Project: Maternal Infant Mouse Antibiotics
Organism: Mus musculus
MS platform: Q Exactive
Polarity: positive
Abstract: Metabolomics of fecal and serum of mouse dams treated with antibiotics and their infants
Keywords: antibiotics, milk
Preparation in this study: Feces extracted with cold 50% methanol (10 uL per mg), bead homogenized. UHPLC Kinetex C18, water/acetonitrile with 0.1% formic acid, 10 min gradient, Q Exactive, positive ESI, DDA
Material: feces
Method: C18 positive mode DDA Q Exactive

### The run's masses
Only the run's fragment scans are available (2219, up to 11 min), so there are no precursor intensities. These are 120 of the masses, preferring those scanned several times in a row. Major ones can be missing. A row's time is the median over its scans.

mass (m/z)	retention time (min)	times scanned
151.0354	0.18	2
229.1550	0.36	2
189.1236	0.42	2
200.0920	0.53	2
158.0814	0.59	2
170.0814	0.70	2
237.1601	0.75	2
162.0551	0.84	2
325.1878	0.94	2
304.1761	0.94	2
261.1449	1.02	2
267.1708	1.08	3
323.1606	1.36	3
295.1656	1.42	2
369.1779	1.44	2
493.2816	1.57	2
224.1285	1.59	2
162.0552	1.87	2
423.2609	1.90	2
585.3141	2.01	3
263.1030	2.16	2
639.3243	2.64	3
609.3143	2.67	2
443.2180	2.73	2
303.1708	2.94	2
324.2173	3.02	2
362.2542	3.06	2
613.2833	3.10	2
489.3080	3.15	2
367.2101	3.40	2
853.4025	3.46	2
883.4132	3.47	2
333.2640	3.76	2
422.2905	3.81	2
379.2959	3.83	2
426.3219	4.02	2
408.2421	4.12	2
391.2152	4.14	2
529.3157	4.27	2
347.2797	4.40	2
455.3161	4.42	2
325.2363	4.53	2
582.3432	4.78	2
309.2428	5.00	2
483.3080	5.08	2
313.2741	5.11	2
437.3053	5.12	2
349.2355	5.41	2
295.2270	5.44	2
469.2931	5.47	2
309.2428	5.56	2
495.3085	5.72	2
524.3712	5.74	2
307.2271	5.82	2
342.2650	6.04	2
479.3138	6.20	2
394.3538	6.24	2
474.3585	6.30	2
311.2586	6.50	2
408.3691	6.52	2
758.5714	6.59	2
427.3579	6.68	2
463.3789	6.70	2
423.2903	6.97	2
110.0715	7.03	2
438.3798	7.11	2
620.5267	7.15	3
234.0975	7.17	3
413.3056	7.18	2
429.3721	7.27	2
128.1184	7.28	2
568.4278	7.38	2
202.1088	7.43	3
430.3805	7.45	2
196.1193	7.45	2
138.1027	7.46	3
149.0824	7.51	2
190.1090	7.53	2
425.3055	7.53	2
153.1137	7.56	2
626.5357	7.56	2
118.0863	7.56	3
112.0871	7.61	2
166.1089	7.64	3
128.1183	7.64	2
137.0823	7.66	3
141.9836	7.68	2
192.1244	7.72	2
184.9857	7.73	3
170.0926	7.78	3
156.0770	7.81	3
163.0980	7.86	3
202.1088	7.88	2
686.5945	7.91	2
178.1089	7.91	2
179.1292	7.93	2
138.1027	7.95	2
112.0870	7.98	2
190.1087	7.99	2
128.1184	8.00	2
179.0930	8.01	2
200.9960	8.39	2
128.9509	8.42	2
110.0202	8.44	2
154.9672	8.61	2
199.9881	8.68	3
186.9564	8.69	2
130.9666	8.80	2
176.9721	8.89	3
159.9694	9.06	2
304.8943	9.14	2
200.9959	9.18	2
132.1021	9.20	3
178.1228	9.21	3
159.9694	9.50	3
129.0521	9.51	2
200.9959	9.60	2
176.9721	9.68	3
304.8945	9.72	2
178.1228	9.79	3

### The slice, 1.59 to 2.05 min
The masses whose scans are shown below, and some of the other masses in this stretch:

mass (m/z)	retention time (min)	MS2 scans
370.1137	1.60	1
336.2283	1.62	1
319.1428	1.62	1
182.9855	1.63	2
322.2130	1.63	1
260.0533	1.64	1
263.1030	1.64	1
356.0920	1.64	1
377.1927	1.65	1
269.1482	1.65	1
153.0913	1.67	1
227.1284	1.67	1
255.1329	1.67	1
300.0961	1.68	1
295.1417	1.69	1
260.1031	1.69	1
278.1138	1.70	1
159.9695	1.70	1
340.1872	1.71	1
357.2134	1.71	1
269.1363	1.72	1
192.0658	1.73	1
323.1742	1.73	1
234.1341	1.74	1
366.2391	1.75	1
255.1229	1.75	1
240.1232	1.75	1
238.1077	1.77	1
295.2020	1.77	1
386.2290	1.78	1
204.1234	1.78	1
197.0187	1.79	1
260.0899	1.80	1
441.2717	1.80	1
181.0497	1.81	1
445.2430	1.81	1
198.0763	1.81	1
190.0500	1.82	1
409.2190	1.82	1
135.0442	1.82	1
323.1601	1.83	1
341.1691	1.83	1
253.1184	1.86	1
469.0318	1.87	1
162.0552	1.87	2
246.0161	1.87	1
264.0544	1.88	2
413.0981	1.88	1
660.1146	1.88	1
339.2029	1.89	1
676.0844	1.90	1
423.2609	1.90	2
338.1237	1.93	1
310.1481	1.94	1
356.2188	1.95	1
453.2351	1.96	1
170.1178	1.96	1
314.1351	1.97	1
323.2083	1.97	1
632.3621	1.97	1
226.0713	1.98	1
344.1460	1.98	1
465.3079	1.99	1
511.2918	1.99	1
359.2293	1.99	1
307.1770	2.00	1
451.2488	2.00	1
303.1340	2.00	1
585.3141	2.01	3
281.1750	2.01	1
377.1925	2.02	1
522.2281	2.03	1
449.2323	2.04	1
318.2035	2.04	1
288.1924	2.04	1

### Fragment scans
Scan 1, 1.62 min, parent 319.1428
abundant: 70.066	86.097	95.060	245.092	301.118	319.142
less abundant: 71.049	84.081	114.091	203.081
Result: Fragments with one fitting formula: 114.091 C6H12NO+, 95.060 C5H7N2+, 86.097 C5H12N+, 84.081 C5H10N+, 71.049 C4H7O+, 70.066 C4H8N+. Formula: undetermined. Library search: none.

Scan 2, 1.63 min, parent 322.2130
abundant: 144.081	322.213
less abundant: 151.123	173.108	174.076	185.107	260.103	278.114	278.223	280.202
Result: Ion formula probably C17H28N3O3+. This scan alone may not settle the call. (p = 0.75).
Fragment ions:
144.081: C10H10N+
151.123: C9H15N2+
173.108: C11H13N2+
278.223: C16H28N3O+ (loss of CO2)
280.202: C15H26N3O2+ (loss of C2H2O)
322.213: C17H28N3O3+ (precursor)
Structure candidates for C17H27N3O3 [M+H]+, most likely first:
CC(=O)NC(CCCCNCCCCc1cccnc1)C(=O)O (in silico) 0.12
none of these 0.88

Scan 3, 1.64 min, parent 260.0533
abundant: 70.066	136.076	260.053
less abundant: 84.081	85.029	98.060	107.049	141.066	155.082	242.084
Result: Ion C11H11NNaO5+, likely [M+Na]+ of C11H11NO5; structure open. Another ion of the same compound would help confirm this. (p = 0.90).
Fragment ions:
70.066: C4H8N+
85.029: C4H5O2+
98.060: C5H8NO+
107.049: C7H7O+
136.076: C8H10NO+
260.053: C11H11NNaO5+ (precursor)

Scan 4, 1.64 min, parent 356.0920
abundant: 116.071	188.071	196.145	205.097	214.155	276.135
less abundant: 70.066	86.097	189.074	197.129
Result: Precursor loses SO3 to 276.135. Fragments with one fitting formula: 116.071 C5H10NO2+, 86.097 C5H12N+, 70.066 C4H8N+. Formula candidates: C14H18N3O6S+, score 0.22. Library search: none.

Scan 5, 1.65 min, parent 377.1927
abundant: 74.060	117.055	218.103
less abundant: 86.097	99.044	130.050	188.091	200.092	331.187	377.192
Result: Ion C16H29N2O8+, likely [M+H]+ of C16H28N2O8; structure open. (p = 0.80).
Fragment ions:
74.060: C3H8NO+
86.097: C5H12N+
99.044: C5H7O2+
117.055: C5H9O3+
130.050: C5H8NO3+
188.091: C8H14NO4+
200.092: C9H14NO4+
218.103: C9H16NO5+
331.187: C15H27N2O6+ (loss of CH2O2)
377.192: C16H29N2O8+ (precursor)

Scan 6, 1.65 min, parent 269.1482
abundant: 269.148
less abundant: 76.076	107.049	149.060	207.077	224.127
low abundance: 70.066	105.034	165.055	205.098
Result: Precursor loses CH3NO to 224.127. Fragments with one fitting formula: 107.049 C7H7O+, 76.076 C3H10NO+, 70.066 C4H8N+. Formula: undetermined. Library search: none.

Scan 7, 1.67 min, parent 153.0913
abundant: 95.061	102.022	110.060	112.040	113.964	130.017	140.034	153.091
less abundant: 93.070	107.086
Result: Ion C9H13O2+, likely [M+H]+ of C9H12O2; structure open. Much of the strong signal is not assigned to this ion.

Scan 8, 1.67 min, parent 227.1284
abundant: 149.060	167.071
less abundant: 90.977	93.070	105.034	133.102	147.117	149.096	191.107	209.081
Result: Precursor loses 2 H2O to 191.107. Fragments with one fitting formula: 167.071 C9H11O3+, 149.096 C10H13O+, 147.117 C11H15+, 133.102 C10H13+, 93.070 C7H9+. Formula: undetermined. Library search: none.

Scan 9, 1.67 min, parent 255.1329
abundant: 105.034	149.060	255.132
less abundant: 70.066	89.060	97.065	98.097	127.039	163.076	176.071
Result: Fragments with one fitting formula: 127.039 C6H7O3+, 98.097 C6H12N+, 97.065 C6H9O+, 89.060 C4H9O2+, 70.066 C4H8N+. Formula: undetermined. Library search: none.

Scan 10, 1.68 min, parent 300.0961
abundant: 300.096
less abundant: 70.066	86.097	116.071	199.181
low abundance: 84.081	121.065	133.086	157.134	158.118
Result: Ion C13H15N3NaO4+, likely [M+Na]+ of C13H15N3O4; structure open. Another ion of the same compound would help confirm this. (p = 0.78).
Fragment ions:
70.066: C4H8N+
84.081: C5H10N+
86.097: C5H12N+
116.071: C5H10NO2+
121.065: C8H9O+
300.096: C13H15N3NaO4+ (precursor)

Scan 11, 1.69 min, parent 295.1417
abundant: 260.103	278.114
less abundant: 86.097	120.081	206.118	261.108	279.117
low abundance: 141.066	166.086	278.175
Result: Appears at about the same time as scan 10, and together they fit one molecule, C13H15N3O4, as [M+Na]+ there and [M+NH4]+ here. The ion is then C13H19N4O4+.
Fragment ions:
86.097: C5H12N+
120.081: C8H10N+
141.066: C6H9N2O2+
166.086: C9H12NO2+
206.118: C12H16NO2+ (loss of CH3N3O2)
260.103: C13H14N3O3+ (loss of H2O + NH3)
278.114: C13H16N3O4+ (loss of NH3)

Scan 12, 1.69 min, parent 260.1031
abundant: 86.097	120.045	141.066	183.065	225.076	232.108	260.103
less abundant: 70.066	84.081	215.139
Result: The ion is C13H14N3O3+. This scan alone may not settle the call. (p = 0.91).
Fragment ions:
70.066: C4H8N+
84.081: C5H10N+
120.045: C7H6NO+
141.066: C6H9N2O2+
232.108: C12H14N3O2+ (loss of CO)
260.103: C13H14N3O3+ (precursor)

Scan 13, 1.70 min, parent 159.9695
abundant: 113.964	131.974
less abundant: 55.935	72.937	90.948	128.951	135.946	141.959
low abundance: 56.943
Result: Likely inorganic or metal-containing ion. (p = 0.80)

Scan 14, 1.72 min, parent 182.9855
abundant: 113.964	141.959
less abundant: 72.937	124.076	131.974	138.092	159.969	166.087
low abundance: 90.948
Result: Likely inorganic or metal-containing ion. (p = 0.80)

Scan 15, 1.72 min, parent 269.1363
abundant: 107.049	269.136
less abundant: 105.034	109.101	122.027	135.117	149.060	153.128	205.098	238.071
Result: Fragments with one fitting formula: 153.128 C10H17O+, 109.101 C8H13+. Formula: undetermined. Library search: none.

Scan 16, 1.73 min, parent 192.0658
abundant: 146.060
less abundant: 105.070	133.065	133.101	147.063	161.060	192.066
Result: Ion C10H10NO3+, likely [M+H]+ of C10H9NO3; structure open. (p = 0.95).
Fragment ions:
105.070: C8H9+ (loss of C2HNO3)
133.065: C9H9O+ (loss of CHNO2)
146.060: C9H8NO+ (loss of CH2O2)
192.066: C10H10NO3+ (precursor)
Structure candidates for C10H9NO3 [M+H]+, most likely first:
5-hydroxyindole-3-acetic acid, O=C(O)Cc1c[nH]c2ccc(O)cc12 0.21
(2-oxo-2,3-dihydro-1H-indol-3-yl)acetic acid, O=C(O)CC1C(O)=Nc2ccccc21 0.12
none of these 0.67

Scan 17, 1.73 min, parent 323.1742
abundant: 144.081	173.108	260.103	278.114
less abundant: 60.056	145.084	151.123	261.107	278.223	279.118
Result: Fragments with one fitting formula: 173.108 C11H13N2+, 151.123 C9H15N2+, 144.081 C10H10N+. Formula: undetermined. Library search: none.

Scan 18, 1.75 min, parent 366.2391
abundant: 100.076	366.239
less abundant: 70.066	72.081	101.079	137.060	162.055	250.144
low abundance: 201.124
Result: Ion C19H32N3O4+, likely [M+H]+ of C19H31N3O4; structure open. (p = 0.90). Likely class: Phenols.
Fragment ions:
70.066: C4H8N+
72.081: C4H10N+
100.076: C5H10NO+
137.060: C8H9O2+
162.055: C9H8NO2+
201.124: C9H17N2O3+
250.144: C14H20NO3+
366.239: C19H32N3O4+ (precursor)
Structure candidates for C19H31N3O4 [M+H]+, most likely first:
COc1cc(CCC(=O)NCCCCNCCCNC(C)=O)ccc1O (in silico) 0.19
none of these 0.81

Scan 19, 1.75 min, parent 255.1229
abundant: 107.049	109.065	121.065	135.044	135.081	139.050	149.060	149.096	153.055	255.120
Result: Precursor loses C6H10O4 to 109.065. Fragments with one fitting formula: 153.055 C8H9O3+, 149.096 C10H13O+, 135.081 C9H11O+, 121.065 C8H9O+, 109.065 C7H9O+, 107.049 C7H7O+. Formula: undetermined. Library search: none.

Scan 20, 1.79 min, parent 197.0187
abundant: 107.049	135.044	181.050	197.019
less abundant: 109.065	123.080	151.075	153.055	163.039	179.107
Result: Formula: undetermined. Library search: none.

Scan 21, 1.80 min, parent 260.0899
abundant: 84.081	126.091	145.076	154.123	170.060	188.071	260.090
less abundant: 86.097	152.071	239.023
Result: Ion C12H15NNaO4+, likely [M+Na]+ of C12H15NO4; structure open. Another ion of the same compound would help confirm this. (p = 0.91).
Fragment ions:
84.081: C5H10N+
86.097: C5H12N+
126.091: C7H12NO+
152.071: C8H10NO2+
170.060: C11H8NO+
188.071: C11H10NO2+
260.090: C12H15NNaO4+ (precursor)

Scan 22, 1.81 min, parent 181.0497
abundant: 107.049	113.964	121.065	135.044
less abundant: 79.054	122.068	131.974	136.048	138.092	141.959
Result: The ion is C9H9O4+. (p = 1.00).
Fragment ions:
79.054: C6H7+
107.049: C7H7O+ (loss of C2H2O3)
135.044: C8H7O2+ (loss of CH2O2)

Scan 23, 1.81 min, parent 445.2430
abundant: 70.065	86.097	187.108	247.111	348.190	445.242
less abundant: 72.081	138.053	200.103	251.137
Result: Fragments with one fitting formula: 86.097 C5H12N+, 72.081 C4H10N+, 70.065 C4H8N+. Formula: undetermined. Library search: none.

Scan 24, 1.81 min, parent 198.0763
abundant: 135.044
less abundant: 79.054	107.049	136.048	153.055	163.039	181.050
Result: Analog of Dehydrodioxolide A (NC(=O)c1ccc2c(c1)OC(CO)O2); mass difference +2.0157, +H2. 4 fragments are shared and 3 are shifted. So [M+H]+ of C9H11NO4. The formula is firmer than the structure.
Fragment ions:
79.054: C6H7+
107.049: C7H7O+ (loss of C2H5NO3)
135.044: C8H7O2+ (loss of CH5NO2)
153.055: C8H9O3+ (loss of CH3NO)
163.039: C9H7O3+ (loss of H2O + NH3)
181.050: C9H9O4+ (loss of NH3)

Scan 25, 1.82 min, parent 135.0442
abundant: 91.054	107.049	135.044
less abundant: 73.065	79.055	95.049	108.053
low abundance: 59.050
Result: The ion is C8H7O2+. (p = 1.00).
Fragment ions:
79.055: C6H7+ (loss of C2O2)
91.054: C7H7+ (loss of CO2)
107.049: C7H7O+ (loss of CO)
135.044: C8H7O2+ (precursor)

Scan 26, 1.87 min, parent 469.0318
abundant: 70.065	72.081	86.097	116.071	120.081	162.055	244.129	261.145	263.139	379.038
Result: Fragments with one fitting formula: 120.081 C8H10N+, 116.071 C5H10NO2+, 86.097 C5H12N+, 72.081 C4H10N+, 70.065 C4H8N+. Formula: undetermined. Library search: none.

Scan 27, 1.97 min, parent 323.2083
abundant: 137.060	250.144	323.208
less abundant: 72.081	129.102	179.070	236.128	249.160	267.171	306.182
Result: Ion C16H27N4O3+, likely [M+H]+ of C16H26N4O3; structure open. (p = 0.81).
Fragment ions:
72.081: C4H10N+
129.102: C6H13N2O+
137.060: C8H9O2+
179.070: C10H11O3+
236.128: C13H18NO3+ (loss of C3H9N3)
249.160: C14H21N2O2+ (loss of C2H6N2O)
250.144: C14H20NO3+ (loss of C2H7N3)
267.171: C14H23N2O3+ (loss of C2H4N2)
306.182: C16H24N3O3+ (loss of NH3)
323.208: C16H27N4O3+ (precursor)
Structure candidates for C16H26N4O3 [M+H]+, most likely first:
CNC(=N)NCCCCNC(=O)CCc1ccc(O)c(OC)c1 (in silico) 0.13
none of these 0.87

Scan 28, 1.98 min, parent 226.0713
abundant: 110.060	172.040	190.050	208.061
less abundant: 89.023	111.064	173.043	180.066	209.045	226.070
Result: Ion C10H12NO5+, likely [M+H]+ of C10H11NO5; structure open. (p = 0.99).
Fragment ions:
89.023: C3H5O3+
110.060: C6H8NO+
172.040: C10H6NO2+ (loss of 3 H2O)
180.066: C9H10NO3+ (loss of CH2O2)
190.050: C10H8NO3+ (loss of 2 H2O)
208.061: C10H10NO4+ (loss of H2O)
209.045: C10H9O5+ (loss of NH3)
226.070: C10H12NO5+ (precursor)
Structure candidates for C10H11NO5 [M+H]+, most likely first:
O=C(O)CC(O)C(=O)Nc1ccccc1O (in silico) 0.11
none of these 0.89

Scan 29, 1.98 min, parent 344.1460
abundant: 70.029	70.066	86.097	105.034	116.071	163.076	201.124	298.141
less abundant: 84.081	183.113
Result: C14H22N3O7+ fits the precursor's mass; [M+H]+ of C14H21N3O7. Structure not assigned.
Fragment ions:
70.029: C3H4NO+
70.066: C4H8N+
84.081: C5H10N+
86.097: C5H12N+
105.034: C7H5O+
116.071: C5H10NO2+
163.076: C10H11O2+
183.113: C9H15N2O2+
201.124: C9H17N2O3+
298.141: C13H20N3O5+ (loss of CH2O2)

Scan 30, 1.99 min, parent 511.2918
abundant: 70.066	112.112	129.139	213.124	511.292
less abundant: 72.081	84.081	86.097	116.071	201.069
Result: Ion formula probably C28H39N4O5+. (p = 0.66).
Fragment ions:
70.066: C4H8N+
72.081: C4H10N+
84.081: C5H10N+
86.097: C5H12N+
112.112: C7H14N+
116.071: C5H10NO2+
129.139: C7H17N2+
201.069: C16H9+
213.124: C10H17N2O3+
511.292: C28H39N4O5+ (precursor)

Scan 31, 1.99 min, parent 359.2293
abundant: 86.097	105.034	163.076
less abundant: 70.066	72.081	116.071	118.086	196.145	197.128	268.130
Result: [M+H]+ of C16H30N4O5; a weak lead is Gln-Leu-Val, CC(C)CC(NC(=O)C(N)CCC(N)=O)C(=O)NC(C(=O)O)C(C)C or something close to it. (p = 0.50).
Fragment ions:
70.066: C4H8N+
72.081: C4H10N+
86.097: C5H12N+
105.034: C7H5O+
116.071: C5H10NO2+
118.086: C5H12NO2+
163.076: C10H11O2+
196.145: C10H18N3O+
197.128: C10H17N2O2+

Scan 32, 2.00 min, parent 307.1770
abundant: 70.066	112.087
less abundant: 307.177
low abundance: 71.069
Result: Ion C15H23N4O3+, likely [M+H]+ of C15H22N4O3; structure open. This scan alone may not settle the call. (p = 0.71).
Fragment ions:
70.066: C4H8N+
112.087: C5H10N3+
307.177: C15H23N4O3+ (precursor)

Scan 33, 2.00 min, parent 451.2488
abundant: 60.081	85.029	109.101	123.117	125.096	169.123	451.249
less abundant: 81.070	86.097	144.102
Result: Fragments with one fitting formula: 169.123 C10H17O2+, 144.102 C7H14NO2+, 125.096 C8H13O+, 123.117 C9H15+, 109.101 C8H13+, 86.097 C5H12N+, 85.029 C4H5O2+, 81.070 C6H9+, 60.081 C3H10N+. Formula: undetermined. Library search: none.

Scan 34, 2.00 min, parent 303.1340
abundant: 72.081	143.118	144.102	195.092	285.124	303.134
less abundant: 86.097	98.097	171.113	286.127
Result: Ion C16H19N2O4+, likely [M+H]+ of C16H18N2O4; structure open. This scan alone may not settle the call. (p = 0.83).
Fragment ions:
72.081: C4H10N+
86.097: C5H12N+
98.097: C6H12N+
144.102: C7H14NO2+
171.113: C8H15N2O2+
195.092: C13H11N2+
285.124: C16H17N2O3+ (loss of H2O)
303.134: C16H19N2O4+ (precursor)
Structure candidates for C16H18N2O4 [M+H]+, most likely first:
Aspergillspin B, OCC(O)C(O)CC(O)c1nccc2c1[nH]c1ccccc12 0.42
none of these 0.58

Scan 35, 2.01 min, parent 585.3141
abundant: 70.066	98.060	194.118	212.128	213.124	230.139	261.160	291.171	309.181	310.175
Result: Ion C27H45N4O10+, likely [M+H]+ of C27H44N4O10; structure open. (p = 0.85).
Fragment ions:
70.066: C4H8N+
98.060: C5H8NO+
194.118: C11H16NO2+
212.128: C11H18NO3+
213.124: C10H17N2O3+
230.139: C11H20NO4+
261.160: C15H21N2O2+
291.171: C16H23N2O3+
309.181: C16H25N2O4+
Structure candidates for C27H44N4O10 [M+H]+, most likely first:
CC(C)CC(NCC(=O)C(O)C(O)C(O)CO)C(=O)N1CCCC1C(=O)N1CCCC1C(=O)N1CCCC1C(=O)O (in silico) 0.11
CCC(C)C(NCC(=O)C(O)C(O)C(O)CO)C(=O)N1CCCC1C(=O)N1CCCC1C(=O)N1CCCC1C(=O)O (in silico) 0.03
none of these 0.86

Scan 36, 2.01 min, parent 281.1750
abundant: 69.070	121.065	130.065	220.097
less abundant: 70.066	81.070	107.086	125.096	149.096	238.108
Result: Fragments with one fitting formula: 149.096 C10H13O+, 130.065 C9H8N+, 125.096 C8H13O+, 121.065 C8H9O+, 107.086 C8H11+, 81.070 C6H9+, 70.066 C4H8N+, 69.070 C5H9+. Formula: undetermined. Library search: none.

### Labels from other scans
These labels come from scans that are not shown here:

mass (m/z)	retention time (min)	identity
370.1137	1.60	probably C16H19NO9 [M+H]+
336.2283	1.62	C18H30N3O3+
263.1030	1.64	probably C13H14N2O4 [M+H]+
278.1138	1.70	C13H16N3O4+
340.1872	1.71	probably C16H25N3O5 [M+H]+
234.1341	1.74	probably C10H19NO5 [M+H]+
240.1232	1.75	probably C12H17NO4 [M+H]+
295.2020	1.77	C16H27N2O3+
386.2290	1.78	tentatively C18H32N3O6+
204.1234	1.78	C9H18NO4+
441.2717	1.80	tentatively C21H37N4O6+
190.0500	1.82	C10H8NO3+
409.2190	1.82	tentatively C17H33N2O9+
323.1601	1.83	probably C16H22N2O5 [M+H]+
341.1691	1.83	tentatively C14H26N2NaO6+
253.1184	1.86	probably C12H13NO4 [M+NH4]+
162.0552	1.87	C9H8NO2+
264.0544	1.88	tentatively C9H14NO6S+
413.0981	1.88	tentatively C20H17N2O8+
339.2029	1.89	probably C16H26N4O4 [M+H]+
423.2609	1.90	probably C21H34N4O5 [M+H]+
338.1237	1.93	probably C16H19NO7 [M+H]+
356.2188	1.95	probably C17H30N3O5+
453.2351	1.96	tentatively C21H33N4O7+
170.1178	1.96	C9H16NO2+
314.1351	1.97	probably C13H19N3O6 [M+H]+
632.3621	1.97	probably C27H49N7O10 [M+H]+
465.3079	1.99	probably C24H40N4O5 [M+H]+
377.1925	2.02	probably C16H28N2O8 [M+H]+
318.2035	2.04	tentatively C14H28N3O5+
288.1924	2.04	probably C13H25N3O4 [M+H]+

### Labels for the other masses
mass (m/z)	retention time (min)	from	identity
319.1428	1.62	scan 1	no label
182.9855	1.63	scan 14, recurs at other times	probably an inorganic or metal-containing ion (perhaps background, or a peak's tail)
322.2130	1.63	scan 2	tentatively C17H28N3O3+
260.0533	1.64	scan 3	probably C11H11NO5 [M+Na]+
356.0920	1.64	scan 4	no label
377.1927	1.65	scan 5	probably C16H28N2O8 [M+H]+
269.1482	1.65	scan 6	no label
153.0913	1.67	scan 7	probably C9H12O2 [M+H]+ (the spectrum may be mixed)
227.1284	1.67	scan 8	no label
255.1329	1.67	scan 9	no label
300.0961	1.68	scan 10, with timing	probably [M+Na]+ of the molecule that gives 295.1417 (C13H15N3O4)
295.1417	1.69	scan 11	probably C13H15N3O4 [M+NH4]+
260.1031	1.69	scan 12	probably C13H14N3O3+
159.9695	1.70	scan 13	probably an inorganic or metal-containing ion
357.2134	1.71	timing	probably [M+NH4]+ of the molecule that gives 340.1872 (C16H25N3O5)
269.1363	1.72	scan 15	no label
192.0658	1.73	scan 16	probably C10H9NO3 [M+H]+
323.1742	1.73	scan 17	no label
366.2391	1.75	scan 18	probably C19H31N3O4 [M+H]+
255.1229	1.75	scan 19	no label
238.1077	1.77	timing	probably [M+H]+ of the molecule that gives 260.0899 (C12H15NO4)
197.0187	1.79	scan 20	no label
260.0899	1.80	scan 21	probably C12H15NO4 [M+Na]+
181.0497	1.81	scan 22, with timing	probably [M+H-NH3]+ of the molecule that gives 198.0763 (C9H11NO4)
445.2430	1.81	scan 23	no label
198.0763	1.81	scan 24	probably C9H11NO4 [M+H]+
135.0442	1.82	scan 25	C8H7O2+
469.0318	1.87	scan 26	no label
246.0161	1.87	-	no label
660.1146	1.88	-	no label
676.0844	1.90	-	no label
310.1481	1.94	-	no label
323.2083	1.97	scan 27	probably C16H26N4O3 [M+H]+
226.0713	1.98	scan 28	probably C10H11NO5 [M+H]+
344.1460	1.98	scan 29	probably C14H21N3O7 [M+H]+
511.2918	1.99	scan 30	tentatively C28H39N4O5+
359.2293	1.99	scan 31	tentatively Gln-Leu-Val or an isomer, C16H30N4O5 [M+H]+
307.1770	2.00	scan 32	probably C15H22N4O3 [M+H]+
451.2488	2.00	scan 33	no label
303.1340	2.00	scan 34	probably C16H18N2O4 [M+H]+
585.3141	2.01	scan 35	probably C27H44N4O10 [M+H]+
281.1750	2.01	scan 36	no label
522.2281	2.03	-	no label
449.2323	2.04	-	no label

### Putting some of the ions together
- At 1.69 min, 2 masses probably come from one molecule, C13H15N3O4: 295.1417 [M+NH4]+ and 300.0961 [M+Na]+.
- At 1.71 min, 2 masses probably come from one molecule, C16H25N3O5: 340.1872 [M+H]+ and 357.2134 [M+NH4]+.
- At 1.80 min, 2 masses probably come from one molecule, C12H15NO4: 260.0899 [M+Na]+ and 238.1077 [M+H]+.
- At 1.81 min, 2 masses probably come from one molecule, C9H11NO4: 198.0763 [M+H]+ and 181.0497 [M+H-NH3]+.